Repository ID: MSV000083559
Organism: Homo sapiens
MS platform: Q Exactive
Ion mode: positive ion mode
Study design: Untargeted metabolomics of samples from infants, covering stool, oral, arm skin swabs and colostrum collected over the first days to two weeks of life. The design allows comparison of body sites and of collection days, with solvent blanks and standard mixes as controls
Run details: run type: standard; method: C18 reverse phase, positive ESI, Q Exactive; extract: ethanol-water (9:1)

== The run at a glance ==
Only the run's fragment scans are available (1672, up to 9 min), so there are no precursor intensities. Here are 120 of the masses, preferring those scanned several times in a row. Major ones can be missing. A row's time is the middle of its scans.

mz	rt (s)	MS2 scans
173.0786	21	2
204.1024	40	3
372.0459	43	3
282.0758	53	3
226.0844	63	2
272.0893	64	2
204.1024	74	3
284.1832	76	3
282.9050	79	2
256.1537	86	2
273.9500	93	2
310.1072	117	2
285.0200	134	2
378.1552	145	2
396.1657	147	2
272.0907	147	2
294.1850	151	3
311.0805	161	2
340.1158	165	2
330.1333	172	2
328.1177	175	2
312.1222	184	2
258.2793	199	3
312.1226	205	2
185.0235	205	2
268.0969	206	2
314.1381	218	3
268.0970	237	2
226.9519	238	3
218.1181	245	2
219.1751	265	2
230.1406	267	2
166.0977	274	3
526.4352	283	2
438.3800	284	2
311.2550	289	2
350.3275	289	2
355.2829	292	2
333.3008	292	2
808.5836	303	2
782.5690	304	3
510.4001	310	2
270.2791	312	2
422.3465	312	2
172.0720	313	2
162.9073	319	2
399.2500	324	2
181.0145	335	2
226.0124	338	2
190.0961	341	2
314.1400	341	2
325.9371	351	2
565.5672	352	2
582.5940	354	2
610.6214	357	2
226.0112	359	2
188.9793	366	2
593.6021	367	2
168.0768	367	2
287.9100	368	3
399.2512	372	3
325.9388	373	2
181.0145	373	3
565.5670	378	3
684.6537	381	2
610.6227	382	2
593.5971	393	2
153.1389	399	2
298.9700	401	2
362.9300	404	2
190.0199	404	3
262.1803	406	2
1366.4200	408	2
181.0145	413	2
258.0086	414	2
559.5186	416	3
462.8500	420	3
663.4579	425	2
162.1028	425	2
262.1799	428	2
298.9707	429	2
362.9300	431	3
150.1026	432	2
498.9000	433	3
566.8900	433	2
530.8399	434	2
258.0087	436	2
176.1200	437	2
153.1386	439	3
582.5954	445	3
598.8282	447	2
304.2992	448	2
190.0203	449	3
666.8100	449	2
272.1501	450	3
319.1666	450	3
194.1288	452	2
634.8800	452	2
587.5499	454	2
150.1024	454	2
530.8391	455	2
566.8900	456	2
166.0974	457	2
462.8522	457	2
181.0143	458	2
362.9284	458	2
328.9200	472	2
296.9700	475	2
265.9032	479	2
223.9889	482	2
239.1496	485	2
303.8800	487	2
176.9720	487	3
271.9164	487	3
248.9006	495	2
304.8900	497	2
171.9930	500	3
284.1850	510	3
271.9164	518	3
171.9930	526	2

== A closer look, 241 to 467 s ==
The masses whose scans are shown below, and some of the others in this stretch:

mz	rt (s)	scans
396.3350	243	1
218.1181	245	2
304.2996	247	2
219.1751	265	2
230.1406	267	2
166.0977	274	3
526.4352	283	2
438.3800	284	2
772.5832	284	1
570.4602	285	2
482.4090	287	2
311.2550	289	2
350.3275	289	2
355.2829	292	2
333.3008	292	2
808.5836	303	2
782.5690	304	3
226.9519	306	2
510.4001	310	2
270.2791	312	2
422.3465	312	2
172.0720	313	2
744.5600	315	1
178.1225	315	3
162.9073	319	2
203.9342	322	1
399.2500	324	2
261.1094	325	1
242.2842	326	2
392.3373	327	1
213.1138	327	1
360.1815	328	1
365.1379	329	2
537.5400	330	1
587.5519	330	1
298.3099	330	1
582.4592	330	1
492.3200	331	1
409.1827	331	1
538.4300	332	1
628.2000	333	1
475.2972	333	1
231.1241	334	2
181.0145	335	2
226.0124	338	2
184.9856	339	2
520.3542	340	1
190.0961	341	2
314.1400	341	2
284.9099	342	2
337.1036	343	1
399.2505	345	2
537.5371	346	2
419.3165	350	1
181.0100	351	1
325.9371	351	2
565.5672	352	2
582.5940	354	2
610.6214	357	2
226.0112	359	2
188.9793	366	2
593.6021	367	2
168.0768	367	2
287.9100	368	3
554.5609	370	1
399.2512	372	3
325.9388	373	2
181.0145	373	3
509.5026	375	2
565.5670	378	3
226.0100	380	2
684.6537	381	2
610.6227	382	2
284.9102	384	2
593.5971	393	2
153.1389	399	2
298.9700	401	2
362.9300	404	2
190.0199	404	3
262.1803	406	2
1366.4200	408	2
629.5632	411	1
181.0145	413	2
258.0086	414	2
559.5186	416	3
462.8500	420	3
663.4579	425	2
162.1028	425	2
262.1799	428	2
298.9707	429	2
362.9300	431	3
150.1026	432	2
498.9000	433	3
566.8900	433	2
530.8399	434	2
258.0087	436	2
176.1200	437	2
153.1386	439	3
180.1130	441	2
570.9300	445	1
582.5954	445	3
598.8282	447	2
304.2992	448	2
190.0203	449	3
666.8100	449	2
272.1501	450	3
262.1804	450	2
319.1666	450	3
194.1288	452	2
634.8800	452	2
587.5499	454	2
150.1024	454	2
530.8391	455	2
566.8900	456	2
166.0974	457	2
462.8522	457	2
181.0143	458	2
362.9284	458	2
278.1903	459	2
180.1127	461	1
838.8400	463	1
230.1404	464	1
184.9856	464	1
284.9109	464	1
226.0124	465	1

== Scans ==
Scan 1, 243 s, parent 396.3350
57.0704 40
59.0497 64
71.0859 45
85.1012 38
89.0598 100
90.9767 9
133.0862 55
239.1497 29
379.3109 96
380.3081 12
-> Likely formula C20H42O6 ([M+NH4]+, ion C20H46NO6+). Estimated probability 0.95.
Peak assignments: m/z 57.0704 C4H9+; m/z 59.0497 C3H7O+; m/z 71.0859 C5H11+; m/z 85.1012 C6H13+; m/z 89.0598 C4H9O2+; m/z 133.0862 C6H13O3+; m/z 239.1497 C10H23O6+
Possible structures for C20H42O6 [M+NH4]+ (probability): 2-[2-[2-[2-(2-decoxyethoxy)ethoxy]ethoxy]ethoxy]ethanol, CCCCCCCCCCOCCOCCOCCOCCOCCO 52%; CCCCC(C)CCCCOCCOCCOCCOCCOCCO 6%; CCCCCCC(C)CCOCCOCCOCCOCCOCCO 5%; CC(C)CCCCCCCOCCOCCOCCOCCOCCO 4%; CCCCCC(C)CCCOCCOCCOCCOCCOCCO 4%; none of these 29%

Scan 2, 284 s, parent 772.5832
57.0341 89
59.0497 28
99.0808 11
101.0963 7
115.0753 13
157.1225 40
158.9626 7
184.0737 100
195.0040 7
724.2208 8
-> Formula only (level 4): ion C43H83NO8P+; adduct uncertain.
Peak assignments: m/z 57.0341 C3H5O+; m/z 59.0497 C3H7O+; m/z 99.0808 C6H11O+; m/z 101.0963 C6H13O+; m/z 115.0753 C6H11O2+; m/z 157.1225 C9H17O2+; m/z 184.0737 C5H15NO4P+

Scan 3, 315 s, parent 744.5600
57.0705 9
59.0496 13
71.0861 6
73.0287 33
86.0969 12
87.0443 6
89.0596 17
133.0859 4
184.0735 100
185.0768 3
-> Likely formula C41H78NO8P ([M+H]+, ion C41H79NO8P+). Estimated probability 0.94.
Peak assignments: m/z 57.0705 C4H9+; m/z 59.0496 C3H7O+; m/z 71.0861 C5H11+; m/z 73.0287 C3H5O2+; m/z 86.0969 C5H12N+; m/z 87.0443 C4H7O2+; m/z 184.0735 C5H15NO4P+

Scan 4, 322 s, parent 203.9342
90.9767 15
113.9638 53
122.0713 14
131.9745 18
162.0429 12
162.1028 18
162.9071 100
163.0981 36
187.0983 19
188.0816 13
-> Reads as inorganic or metal-containing ion. This scan alone may not settle the call. Estimated probability 0.78.

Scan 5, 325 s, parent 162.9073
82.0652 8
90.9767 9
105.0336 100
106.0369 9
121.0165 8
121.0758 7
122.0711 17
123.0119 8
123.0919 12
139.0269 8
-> Formula: undetermined. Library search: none.

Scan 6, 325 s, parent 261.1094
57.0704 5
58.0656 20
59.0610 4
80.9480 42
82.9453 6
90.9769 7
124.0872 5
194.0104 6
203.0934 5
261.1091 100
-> By mass alone: 59.0610 C2H7N2+, 58.0656 C3H8N+, 57.0704 C4H9+. Formula: undetermined. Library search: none.

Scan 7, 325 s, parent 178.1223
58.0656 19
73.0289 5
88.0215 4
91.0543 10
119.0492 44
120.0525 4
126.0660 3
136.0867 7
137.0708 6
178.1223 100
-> Ion formula C11H16NO+; adduct and structure open. This scan alone may not settle the call. Estimated probability 0.98.
Peak assignments: m/z 58.0656 C3H8N+; m/z 91.0543 C7H7+ (C4H9NO lost); m/z 119.0492 C8H7O+ (C3H9N lost); m/z 178.1223 C11H16NO+ (precursor)
Possible structures for C11H16NO [M]+ (probability): trimethyl(phenacyl)azanium, C[N+](C)(C)CC(=O)c1ccccc1 36%; (2-formylphenyl)methyl-trimethylazanium, C[N+](C)(C)Cc1ccccc1C=O 13%; (3-formylphenyl)methyl-trimethylazanium, C[N+](C)(C)Cc1cccc(C=O)c1 9%; (4-formylphenyl)methyl-trimethylazanium, C[N+](C)(C)Cc1ccc(C=O)cc1 3%; none of these 39%

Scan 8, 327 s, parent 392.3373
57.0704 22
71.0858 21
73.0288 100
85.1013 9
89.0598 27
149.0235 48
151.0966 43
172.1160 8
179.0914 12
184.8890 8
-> Likely formula C21H42O5 ([M+NH4]+, ion C21H46NO5+). Estimated probability 0.74.
Peak assignments: m/z 57.0704 C4H9+; m/z 71.0858 C5H11+; m/z 73.0288 C3H5O2+; m/z 85.1013 C6H13+; m/z 151.0966 C6H15O4+; m/z 179.0914 C7H15O5+
Possible structures for C21H42O5 [M+NH4]+ (probability): CCCCCCCCCCCCCCOCCOCCOCCOC=O (in silico) 17%; none of these 83%

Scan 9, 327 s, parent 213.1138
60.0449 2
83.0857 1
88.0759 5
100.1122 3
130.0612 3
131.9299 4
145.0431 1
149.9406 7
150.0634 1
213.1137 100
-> Best ion formula, uncertain: C12H13N4+. This ion alone may not settle the call.

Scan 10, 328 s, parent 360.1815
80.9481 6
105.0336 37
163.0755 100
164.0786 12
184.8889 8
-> Likely formula C20H22O5 ([M+NH4]+, ion C20H26NO5+). This scan alone may not settle the call. Estimated probability 0.86.
Peak assignments: m/z 105.0336 C7H5O+; m/z 163.0755 C10H11O2+
Possible structures for C20H22O5 [M+NH4]+ (probability): Di(propylene glycol) dibenzoate, CC(COCC(C)OC(=O)c1ccccc1)OC(=O)c1ccccc1 27%; 2-(2-benzoyloxypropoxy)propyl benzoate, CC(COC(=O)c1ccccc1)OCC(C)OC(=O)c1ccccc1 11%; 3-(3-benzoyloxypropoxy)propyl benzoate, O=C(OCCCOCCCOC(=O)c1ccccc1)c1ccccc1 7%; 2-(1-benzoyloxypropan-2-yloxy)propyl benzoate, CC(COC(=O)c1ccccc1)OC(C)COC(=O)c1ccccc1 6%; none of these 49%

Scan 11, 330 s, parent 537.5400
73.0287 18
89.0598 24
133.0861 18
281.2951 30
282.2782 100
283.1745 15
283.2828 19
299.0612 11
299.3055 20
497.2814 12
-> [M+H]+ of C34H68N2O2; a weak lead is N-[2-(hexadecanoylamino)ethyl]hexadecanamide, CCCCCCCCCCCCCCCC(=O)NCCNC(=O)CCCCCCCCCCCCCCC or something close to it. Estimated probability 0.67. Likely class: Fatty Acyls.
Peak assignments: m/z 73.0287 C3H5O2+; m/z 281.2951 C18H37N2+; m/z 282.2782 C18H36NO+; m/z 299.3055 C18H39N2O+

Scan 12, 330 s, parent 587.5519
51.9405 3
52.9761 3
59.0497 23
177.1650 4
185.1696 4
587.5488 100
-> [M+Na]+ of C36H72N2O2; a weak lead is N-[2-(hexadecanoylamino)ethyl]octadecanamide, CCCCCCCCCCCCCCCCCC(=O)NCCNC(=O)CCCCCCCCCCCCCCC or something close to it. This ion alone may not settle the call. Estimated probability 0.67.
Peak assignments: m/z 59.0497 C3H7O+; m/z 177.1650 C13H21+; m/z 587.5488 C36H72N2NaO2+ (precursor)

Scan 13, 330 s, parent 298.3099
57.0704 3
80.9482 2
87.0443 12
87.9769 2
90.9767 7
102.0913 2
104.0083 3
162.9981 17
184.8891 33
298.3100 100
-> By mass alone: 87.0443 C4H7O2+, 57.0704 C4H9+. Formula: undetermined. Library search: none.

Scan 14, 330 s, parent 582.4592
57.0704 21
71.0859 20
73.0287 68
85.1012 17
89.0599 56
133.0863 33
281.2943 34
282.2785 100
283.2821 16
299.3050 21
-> Best ion formula, uncertain: C30H64NO9+. Estimated probability 0.56.
Peak assignments: m/z 57.0704 C4H9+; m/z 71.0859 C5H11+; m/z 73.0287 C3H5O2+; m/z 85.1012 C6H13+; m/z 89.0599 C4H9O2+; m/z 133.0863 C6H13O3+; m/z 282.2785 C18H36NO+

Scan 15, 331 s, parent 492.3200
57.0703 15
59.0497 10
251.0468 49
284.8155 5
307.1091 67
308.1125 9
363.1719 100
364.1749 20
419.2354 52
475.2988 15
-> By mass alone: 59.0497 C3H7O+, 57.0703 C4H9+. Formula: undetermined. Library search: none.

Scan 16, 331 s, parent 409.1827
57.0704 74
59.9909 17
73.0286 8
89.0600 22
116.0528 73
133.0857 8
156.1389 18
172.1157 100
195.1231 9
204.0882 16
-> By mass alone: 156.1389 C9H18NO+, 89.0600 C4H9O2+, 73.0286 C3H5O2+, 57.0704 C4H9+. Formula: undetermined. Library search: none.

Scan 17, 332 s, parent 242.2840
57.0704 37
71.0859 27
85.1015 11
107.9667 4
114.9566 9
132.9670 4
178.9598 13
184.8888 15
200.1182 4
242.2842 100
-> Ion formula C16H36N+; adduct and structure open. This scan alone may not settle the call. Estimated probability 0.97.
Peak assignments: m/z 57.0704 C4H9+; m/z 71.0859 C5H11+; m/z 85.1015 C6H13+; m/z 242.2842 C16H36N+ (precursor)

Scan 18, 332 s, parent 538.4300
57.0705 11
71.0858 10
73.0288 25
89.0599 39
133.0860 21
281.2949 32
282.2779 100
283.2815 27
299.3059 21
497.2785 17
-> Best ion formula, uncertain: C28H60NO8+. Estimated probability 0.82.
Peak assignments: m/z 57.0705 C4H9+; m/z 71.0858 C5H11+; m/z 73.0288 C3H5O2+; m/z 282.2779 C18H36NO+

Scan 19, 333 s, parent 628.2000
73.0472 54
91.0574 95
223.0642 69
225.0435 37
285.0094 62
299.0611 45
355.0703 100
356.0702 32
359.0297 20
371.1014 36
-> Reads as siloxane background ion. Estimated probability 0.95.

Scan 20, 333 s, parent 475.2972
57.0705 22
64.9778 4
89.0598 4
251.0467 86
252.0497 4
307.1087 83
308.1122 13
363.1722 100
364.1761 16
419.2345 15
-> Likely formula C28H43O4P ([M+H]+, ion C28H44O4P+). Estimated probability 0.89.
Peak assignments: m/z 57.0705 C4H9+; m/z 251.0467 C12H12O4P+; m/z 307.1087 C16H20O4P+; m/z 363.1722 C20H28O4P+; m/z 419.2345 C24H36O4P+ (C4H8 lost)

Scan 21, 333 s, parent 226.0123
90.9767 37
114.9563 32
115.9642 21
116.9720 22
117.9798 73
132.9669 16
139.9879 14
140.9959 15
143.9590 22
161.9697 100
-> Reads as inorganic or metal-containing ion. Estimated probability 0.80.

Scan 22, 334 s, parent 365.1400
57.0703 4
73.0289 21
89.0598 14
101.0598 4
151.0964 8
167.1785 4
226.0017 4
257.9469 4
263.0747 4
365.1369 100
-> By mass alone: 89.0598 C4H9O2+, 73.0289 C3H5O2+, 57.0703 C4H9+. Ranked ion formulas (unconfirmed): C22H21O5+, score 0.33. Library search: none.

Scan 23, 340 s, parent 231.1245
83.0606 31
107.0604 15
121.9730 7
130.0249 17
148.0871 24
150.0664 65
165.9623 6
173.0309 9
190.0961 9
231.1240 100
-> Likely formula C12H14N4O ([M+H]+, ion C12H15N4O+). This scan alone may not settle the call. Estimated probability 0.88.
Peak assignments: m/z 83.0606 C4H7N2+; m/z 107.0604 C6H7N2+; m/z 148.0871 C8H10N3+ (C4H5NO lost); m/z 150.0664 C7H8N3O+ (C5H7N lost); m/z 231.1240 C12H15N4O+ (precursor)

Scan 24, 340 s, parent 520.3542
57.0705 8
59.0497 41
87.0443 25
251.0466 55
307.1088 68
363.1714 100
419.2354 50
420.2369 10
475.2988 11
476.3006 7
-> Tentatively bis(2,4-ditert-butylphenyl) ethyl phosphate, CCOP(=O)(Oc1ccc(C(C)(C)C)cc1C(C)(C)C)Oc1ccc(C(C)(C)C)cc1C(C)(C)C (C30H47O4P, [M+NH4]+). Estimated probability 0.63.
Peak assignments: m/z 57.0705 C4H9+; m/z 59.0497 C3H7O+; m/z 251.0466 C12H12O4P+; m/z 307.1088 C16H20O4P+; m/z 363.1714 C20H28O4P+; m/z 419.2354 C24H36O4P+; m/z 475.2988 C28H44O4P+ (C2H7N lost)
Possible structures for C30H47O4P [M+NH4]+ (probability): bis(2,4-ditert-butylphenyl) ethyl phosphate, CCOP(=O)(Oc1ccc(C(C)(C)C)cc1C(C)(C)C)Oc1ccc(C(C)(C)C)cc1C(C)(C)C 63%; none of these 37%

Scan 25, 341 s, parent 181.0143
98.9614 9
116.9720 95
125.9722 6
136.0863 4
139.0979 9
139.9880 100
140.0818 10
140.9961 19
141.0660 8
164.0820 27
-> Probably not a sample metabolite as such: nickel adduct ion, NiC6H9N3+. Estimated probability 0.54.

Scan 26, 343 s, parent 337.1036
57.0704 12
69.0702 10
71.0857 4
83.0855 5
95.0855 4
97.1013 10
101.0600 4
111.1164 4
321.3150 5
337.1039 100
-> Best ion formula, uncertain: C18H18NaO5+. This scan alone may not settle the call. Estimated probability 0.74.
Peak assignments: m/z 57.0704 C4H9+; m/z 69.0702 C5H9+; m/z 71.0857 C5H11+; m/z 83.0855 C6H11+; m/z 95.0855 C7H11+; m/z 97.1013 C7H13+; m/z 101.0600 C5H9O2+; m/z 337.1039 C18H18NaO5+ (precursor)

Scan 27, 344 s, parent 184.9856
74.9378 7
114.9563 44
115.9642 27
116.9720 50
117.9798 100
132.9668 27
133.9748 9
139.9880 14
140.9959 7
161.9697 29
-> Reads as inorganic or metal-containing ion. Estimated probability 0.80.

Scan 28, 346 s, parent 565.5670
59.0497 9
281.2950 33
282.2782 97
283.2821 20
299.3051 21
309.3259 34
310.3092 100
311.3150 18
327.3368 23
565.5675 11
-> Likely N-[2-(hexadecanoylamino)ethyl]octadecanamide, CCCCCCCCCCCCCCCCCC(=O)NCCNC(=O)CCCCCCCCCCCCCCC or a close isomer (C36H72N2O2, [M+H]+). Estimated probability 0.73. Likely class: Fatty Acyls.
Peak assignments: m/z 59.0497 C3H7O+; m/z 281.2950 C18H37N2+; m/z 282.2782 C18H36NO+; m/z 299.3051 C18H39N2O+; m/z 309.3259 C20H41N2+; m/z 310.3092 C20H40NO+; m/z 327.3368 C20H43N2O+; m/z 565.5675 C36H73N2O2+ (precursor)

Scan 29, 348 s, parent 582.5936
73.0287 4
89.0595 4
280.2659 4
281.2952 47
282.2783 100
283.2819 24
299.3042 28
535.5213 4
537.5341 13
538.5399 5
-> Comes out with scan 28, and the two masses fit one molecule, C36H72N2O2, as [M+H]+ there and [M+NH4]+ here. The ion is then C36H76N3O2+.
Peak assignments: m/z 281.2952 C18H37N2+; m/z 282.2783 C18H36NO+; m/z 299.3042 C18H39N2O+; m/z 537.5341 C34H69N2O2+ (C2H7N lost)
Possible structures for C36H72N2O2 [M+NH4]+ (probability): N-[2-(hexadecanoylamino)ethyl]octadecanamide, CCCCCCCCCCCCCCCCCC(=O)NCCNC(=O)CCCCCCCCCCCCCCC 62%; none of these 38%

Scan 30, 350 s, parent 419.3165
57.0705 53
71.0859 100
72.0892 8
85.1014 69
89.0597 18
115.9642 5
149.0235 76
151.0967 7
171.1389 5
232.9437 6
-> Ranked ion formulas (unconfirmed): C26H43O4+, score 0.89. Under C26H43O4+: assigned ions: 171.1389 C10H19O2+, 151.0967 C6H15O4+, 149.0235 C8H5O3+, 85.1014 C6H13+, 71.0859 C5H11+, 57.0705 C4H9+. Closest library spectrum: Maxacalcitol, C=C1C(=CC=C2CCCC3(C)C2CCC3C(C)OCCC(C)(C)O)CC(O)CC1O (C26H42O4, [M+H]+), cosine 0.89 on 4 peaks; too weak to name it.

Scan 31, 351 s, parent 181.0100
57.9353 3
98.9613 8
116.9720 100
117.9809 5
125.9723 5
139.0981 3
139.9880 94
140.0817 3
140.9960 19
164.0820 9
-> Reads as inorganic or metal-containing ion. This scan alone may not settle the call. Estimated probability 0.76.

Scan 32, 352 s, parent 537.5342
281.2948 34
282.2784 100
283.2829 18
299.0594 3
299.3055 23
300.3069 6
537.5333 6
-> [M+H]+ of C34H68N2O2; a weak lead is N-[2-(hexadecanoylamino)ethyl]hexadecanamide, CCCCCCCCCCCCCCCC(=O)NCCNC(=O)CCCCCCCCCCCCCCC or something close to it. Estimated probability 0.68.
Peak assignments: m/z 281.2948 C18H37N2+; m/z 282.2784 C18H36NO+; m/z 299.3055 C18H39N2O+; m/z 537.5333 C34H69N2O2+ (precursor)

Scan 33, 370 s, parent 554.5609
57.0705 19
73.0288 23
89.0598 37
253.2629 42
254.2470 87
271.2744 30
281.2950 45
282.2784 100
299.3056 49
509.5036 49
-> Precursor loses C2H7N to 509.5036. By mass alone: 89.0598 C4H9O2+, 73.0288 C3H5O2+, 57.0705 C4H9+. Formula: undetermined. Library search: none.

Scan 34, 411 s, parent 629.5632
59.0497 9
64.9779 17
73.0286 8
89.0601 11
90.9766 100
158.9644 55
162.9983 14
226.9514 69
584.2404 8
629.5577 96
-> Reads as inorganic or metal-containing ion. Estimated probability 0.80.

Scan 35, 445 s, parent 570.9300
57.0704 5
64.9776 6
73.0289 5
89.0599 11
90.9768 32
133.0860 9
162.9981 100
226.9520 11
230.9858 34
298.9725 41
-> By mass alone: 89.0599 C4H9O2+, 73.0289 C3H5O2+, 57.0704 C4H9+. Formula: undetermined. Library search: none.

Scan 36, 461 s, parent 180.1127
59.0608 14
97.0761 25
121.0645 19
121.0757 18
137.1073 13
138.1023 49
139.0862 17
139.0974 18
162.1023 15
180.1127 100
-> Ion formula C9H14N3O+; adduct and structure open. Estimated probability 0.99.
Peak assignments: m/z 59.0608 C2H7N2+; m/z 97.0761 C5H9N2+ (C4H5NO lost); m/z 121.0645 C8H9O+ (CH5N3 lost); m/z 121.0757 C7H9N2+ (C2H5NO lost); m/z 137.1073 C8H13N2+ (HNCO lost); m/z 138.1023 C7H12N3+ (C2H2O lost); m/z 139.0862 C7H11N2O+ (C2H3N lost); m/z 162.1023 C9H12N3+ (H2O lost); m/z 180.1127 C9H14N3O+ (precursor)

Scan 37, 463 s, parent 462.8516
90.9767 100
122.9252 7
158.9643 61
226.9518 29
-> Probably not a sample metabolite as such: salt cluster ion, C4H8O10Cl2Na6K+. Estimated probability 0.87.

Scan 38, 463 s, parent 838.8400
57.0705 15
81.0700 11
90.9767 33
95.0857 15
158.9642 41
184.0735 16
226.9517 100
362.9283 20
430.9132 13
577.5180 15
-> Reads as salt cluster ion. Estimated probability 0.82.

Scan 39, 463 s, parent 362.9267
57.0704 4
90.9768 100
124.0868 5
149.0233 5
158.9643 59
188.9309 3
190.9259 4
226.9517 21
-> Reads as salt cluster ion. Estimated probability 0.94.

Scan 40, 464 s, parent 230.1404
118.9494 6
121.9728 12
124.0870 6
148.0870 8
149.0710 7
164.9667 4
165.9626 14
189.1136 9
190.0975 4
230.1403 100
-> Ion formula C12H16N5+; adduct and structure open. This scan alone may not settle the call.

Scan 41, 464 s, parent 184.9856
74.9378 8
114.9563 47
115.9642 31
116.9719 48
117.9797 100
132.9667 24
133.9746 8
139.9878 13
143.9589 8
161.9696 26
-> Reads as inorganic or metal-containing ion. Estimated probability 0.80.

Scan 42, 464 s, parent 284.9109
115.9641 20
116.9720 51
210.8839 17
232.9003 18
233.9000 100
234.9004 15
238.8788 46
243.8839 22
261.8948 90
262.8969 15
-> Reads as inorganic or metal-containing ion. Estimated probability 0.80.

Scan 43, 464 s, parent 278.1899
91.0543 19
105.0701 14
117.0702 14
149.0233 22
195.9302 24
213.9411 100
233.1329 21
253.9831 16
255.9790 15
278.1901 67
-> Ion formula C20H24N+; adduct and structure open. Some main peaks are unassigned, so the spectrum may be mixed.

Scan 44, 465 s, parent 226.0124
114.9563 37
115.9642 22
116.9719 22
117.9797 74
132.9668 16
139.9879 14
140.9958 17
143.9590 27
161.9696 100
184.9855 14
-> Reads as inorganic or metal-containing ion. Estimated probability 0.80.

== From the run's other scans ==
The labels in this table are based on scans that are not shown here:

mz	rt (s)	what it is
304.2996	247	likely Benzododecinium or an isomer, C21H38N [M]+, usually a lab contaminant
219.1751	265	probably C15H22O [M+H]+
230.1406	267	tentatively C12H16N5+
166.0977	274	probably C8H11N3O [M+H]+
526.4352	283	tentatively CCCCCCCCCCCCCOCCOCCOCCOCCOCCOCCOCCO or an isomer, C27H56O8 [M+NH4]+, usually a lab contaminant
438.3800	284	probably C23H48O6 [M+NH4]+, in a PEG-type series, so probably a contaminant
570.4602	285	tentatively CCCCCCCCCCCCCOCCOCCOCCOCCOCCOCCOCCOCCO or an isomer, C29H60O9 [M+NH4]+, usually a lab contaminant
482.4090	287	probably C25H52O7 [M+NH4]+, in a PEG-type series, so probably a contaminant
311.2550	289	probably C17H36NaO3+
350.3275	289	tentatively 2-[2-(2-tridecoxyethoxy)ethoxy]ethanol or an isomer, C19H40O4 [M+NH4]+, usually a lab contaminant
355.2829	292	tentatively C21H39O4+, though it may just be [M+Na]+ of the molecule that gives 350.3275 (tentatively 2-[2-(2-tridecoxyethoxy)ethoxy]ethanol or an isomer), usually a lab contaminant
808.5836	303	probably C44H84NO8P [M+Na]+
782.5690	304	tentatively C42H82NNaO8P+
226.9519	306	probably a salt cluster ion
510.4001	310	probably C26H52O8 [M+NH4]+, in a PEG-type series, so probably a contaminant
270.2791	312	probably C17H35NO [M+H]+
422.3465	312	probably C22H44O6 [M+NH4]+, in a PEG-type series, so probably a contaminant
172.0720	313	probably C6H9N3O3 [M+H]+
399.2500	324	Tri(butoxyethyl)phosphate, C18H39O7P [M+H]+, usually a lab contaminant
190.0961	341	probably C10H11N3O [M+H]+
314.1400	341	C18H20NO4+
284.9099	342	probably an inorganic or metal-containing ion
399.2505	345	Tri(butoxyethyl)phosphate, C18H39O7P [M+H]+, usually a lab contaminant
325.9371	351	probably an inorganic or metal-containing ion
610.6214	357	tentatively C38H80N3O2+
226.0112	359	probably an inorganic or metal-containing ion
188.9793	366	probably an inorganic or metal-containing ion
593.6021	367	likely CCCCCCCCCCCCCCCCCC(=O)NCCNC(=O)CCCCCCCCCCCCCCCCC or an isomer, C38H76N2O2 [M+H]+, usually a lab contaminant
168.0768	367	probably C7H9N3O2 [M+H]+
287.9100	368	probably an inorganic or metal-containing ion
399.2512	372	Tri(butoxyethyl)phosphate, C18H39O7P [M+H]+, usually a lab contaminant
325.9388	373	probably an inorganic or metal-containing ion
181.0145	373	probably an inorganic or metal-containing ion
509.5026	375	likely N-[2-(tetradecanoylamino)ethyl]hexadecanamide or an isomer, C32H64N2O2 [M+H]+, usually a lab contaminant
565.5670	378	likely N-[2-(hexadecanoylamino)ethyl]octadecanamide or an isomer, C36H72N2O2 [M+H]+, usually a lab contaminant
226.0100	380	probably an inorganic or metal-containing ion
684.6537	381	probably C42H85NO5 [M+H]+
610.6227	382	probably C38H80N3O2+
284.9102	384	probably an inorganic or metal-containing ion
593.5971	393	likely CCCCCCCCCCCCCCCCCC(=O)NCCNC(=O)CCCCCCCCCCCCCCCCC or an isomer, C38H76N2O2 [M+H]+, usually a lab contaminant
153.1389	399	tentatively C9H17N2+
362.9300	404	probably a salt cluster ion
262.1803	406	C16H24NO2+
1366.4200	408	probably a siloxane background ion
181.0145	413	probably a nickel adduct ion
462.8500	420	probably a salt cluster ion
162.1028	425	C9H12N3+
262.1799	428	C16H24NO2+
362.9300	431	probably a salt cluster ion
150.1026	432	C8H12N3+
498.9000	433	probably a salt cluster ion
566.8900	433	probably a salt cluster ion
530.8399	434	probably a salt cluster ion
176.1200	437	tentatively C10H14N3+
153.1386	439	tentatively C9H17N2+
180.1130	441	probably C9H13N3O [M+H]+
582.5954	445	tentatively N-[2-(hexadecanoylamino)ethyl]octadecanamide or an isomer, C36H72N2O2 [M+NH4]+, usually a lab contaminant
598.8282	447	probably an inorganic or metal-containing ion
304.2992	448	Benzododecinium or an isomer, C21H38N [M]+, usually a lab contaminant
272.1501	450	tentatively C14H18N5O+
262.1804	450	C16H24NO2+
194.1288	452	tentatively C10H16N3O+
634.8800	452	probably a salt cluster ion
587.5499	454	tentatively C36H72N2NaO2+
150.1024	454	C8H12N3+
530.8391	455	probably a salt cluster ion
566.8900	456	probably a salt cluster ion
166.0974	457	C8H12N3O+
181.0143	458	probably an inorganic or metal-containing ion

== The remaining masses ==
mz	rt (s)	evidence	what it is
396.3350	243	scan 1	probably C20H42O6 [M+NH4]+
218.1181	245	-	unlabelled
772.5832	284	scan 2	C43H83NO8P+
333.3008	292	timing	probably [M+H]+ of the molecule that gives 350.3275 (tentatively 2-[2-(2-tridecoxyethoxy)ethoxy]ethanol or an isomer), usually a lab contaminant
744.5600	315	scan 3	probably C41H78NO8P [M+H]+
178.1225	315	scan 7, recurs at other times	probably C11H16NO+ (perhaps background, or a peak's tail)
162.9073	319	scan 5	unlabelled
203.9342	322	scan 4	probably an inorganic or metal-containing ion
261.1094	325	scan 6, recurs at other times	unlabelled (perhaps background, or a peak's tail)
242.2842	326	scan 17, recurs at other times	probably C16H36N+ (perhaps background, or a peak's tail)
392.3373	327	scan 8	probably C21H42O5 [M+NH4]+, in a PEG-type series, so probably a contaminant
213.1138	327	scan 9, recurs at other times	tentatively C12H13N4+ (perhaps background, or a peak's tail)
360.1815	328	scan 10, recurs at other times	probably C20H22O5 [M+NH4]+ (perhaps background, or a peak's tail)
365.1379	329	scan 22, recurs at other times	unlabelled (perhaps background, or a peak's tail)
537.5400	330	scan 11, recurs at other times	tentatively N-[2-(hexadecanoylamino)ethyl]hexadecanamide or an isomer, C34H68N2O2 [M+H]+, usually a lab contaminant (perhaps background, or a peak's tail)
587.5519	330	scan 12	tentatively N-[2-(hexadecanoylamino)ethyl]octadecanamide or an isomer, C36H72N2O2 [M+Na]+, usually a lab contaminant
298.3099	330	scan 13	unlabelled
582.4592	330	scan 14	tentatively C30H64NO9+
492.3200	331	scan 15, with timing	probably [M+NH4]+ of the molecule that gives 475.2972 (C28H43O4P)
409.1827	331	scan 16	unlabelled
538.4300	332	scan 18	tentatively C28H60NO8+
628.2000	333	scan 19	probably a siloxane background ion
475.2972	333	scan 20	probably C28H43O4P [M+H]+
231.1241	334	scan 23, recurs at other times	probably C12H14N4O [M+H]+ (perhaps background, or a peak's tail)
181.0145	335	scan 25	probably a nickel adduct ion
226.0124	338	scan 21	probably an inorganic or metal-containing ion
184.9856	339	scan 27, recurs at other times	probably an inorganic or metal-containing ion (perhaps background, or a peak's tail)
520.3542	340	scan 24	tentatively bis(2,4-ditert-butylphenyl) ethyl phosphate, C30H47O4P [M+NH4]+, usually a lab contaminant
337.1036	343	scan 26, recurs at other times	tentatively C18H18NaO5+ (perhaps background, or a peak's tail)
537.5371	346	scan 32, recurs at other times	tentatively N-[2-(hexadecanoylamino)ethyl]hexadecanamide or an isomer, C34H68N2O2 [M+H]+, usually a lab contaminant (perhaps background, or a peak's tail)
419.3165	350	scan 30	unlabelled
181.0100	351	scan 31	probably an inorganic or metal-containing ion
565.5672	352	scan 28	likely N-[2-(hexadecanoylamino)ethyl]octadecanamide or an isomer, C36H72N2O2 [M+H]+, usually a lab contaminant
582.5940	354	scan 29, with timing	probably [M+NH4]+ of the molecule that gives 565.5672 (likely N-[2-(hexadecanoylamino)ethyl]octadecanamide or an isomer), usually a lab contaminant
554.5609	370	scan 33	unlabelled
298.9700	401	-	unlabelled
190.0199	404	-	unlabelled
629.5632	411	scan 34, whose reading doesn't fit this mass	unlabelled
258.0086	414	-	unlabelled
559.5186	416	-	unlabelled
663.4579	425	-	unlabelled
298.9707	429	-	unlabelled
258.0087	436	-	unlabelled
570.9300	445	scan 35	unlabelled
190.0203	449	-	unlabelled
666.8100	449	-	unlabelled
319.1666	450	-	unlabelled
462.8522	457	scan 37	probably a salt cluster ion
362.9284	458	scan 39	probably a salt cluster ion
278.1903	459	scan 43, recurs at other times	probably C20H24N+ (the spectrum may be mixed) (perhaps background, or a peak's tail)
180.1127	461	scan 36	C9H14N3O+
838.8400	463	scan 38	probably a salt cluster ion
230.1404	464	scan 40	probably C12H16N5+
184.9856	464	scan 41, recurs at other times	probably an inorganic or metal-containing ion (perhaps background, or a peak's tail)
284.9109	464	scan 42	probably an inorganic or metal-containing ion
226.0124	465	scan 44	probably an inorganic or metal-containing ion

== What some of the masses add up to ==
- At 289 s, 2 masses probably come from one molecule, tentatively 2-[2-(2-tridecoxyethoxy)ethoxy]ethanol or an isomer (C19H40O4), usually a lab contaminant: 350.3275 [M+NH4]+ and 333.3008 [M+H]+.
- At 333 s, 2 masses probably come from one molecule, C28H43O4P: 475.2972 [M+H]+ and 492.3200 [M+NH4]+.
- At 352 s, 2 masses probably come from one molecule, likely N-[2-(hexadecanoylamino)ethyl]octadecanamide or an isomer (C36H72N2O2), usually a lab contaminant: 565.5672 [M+H]+ and 582.5940 [M+NH4]+.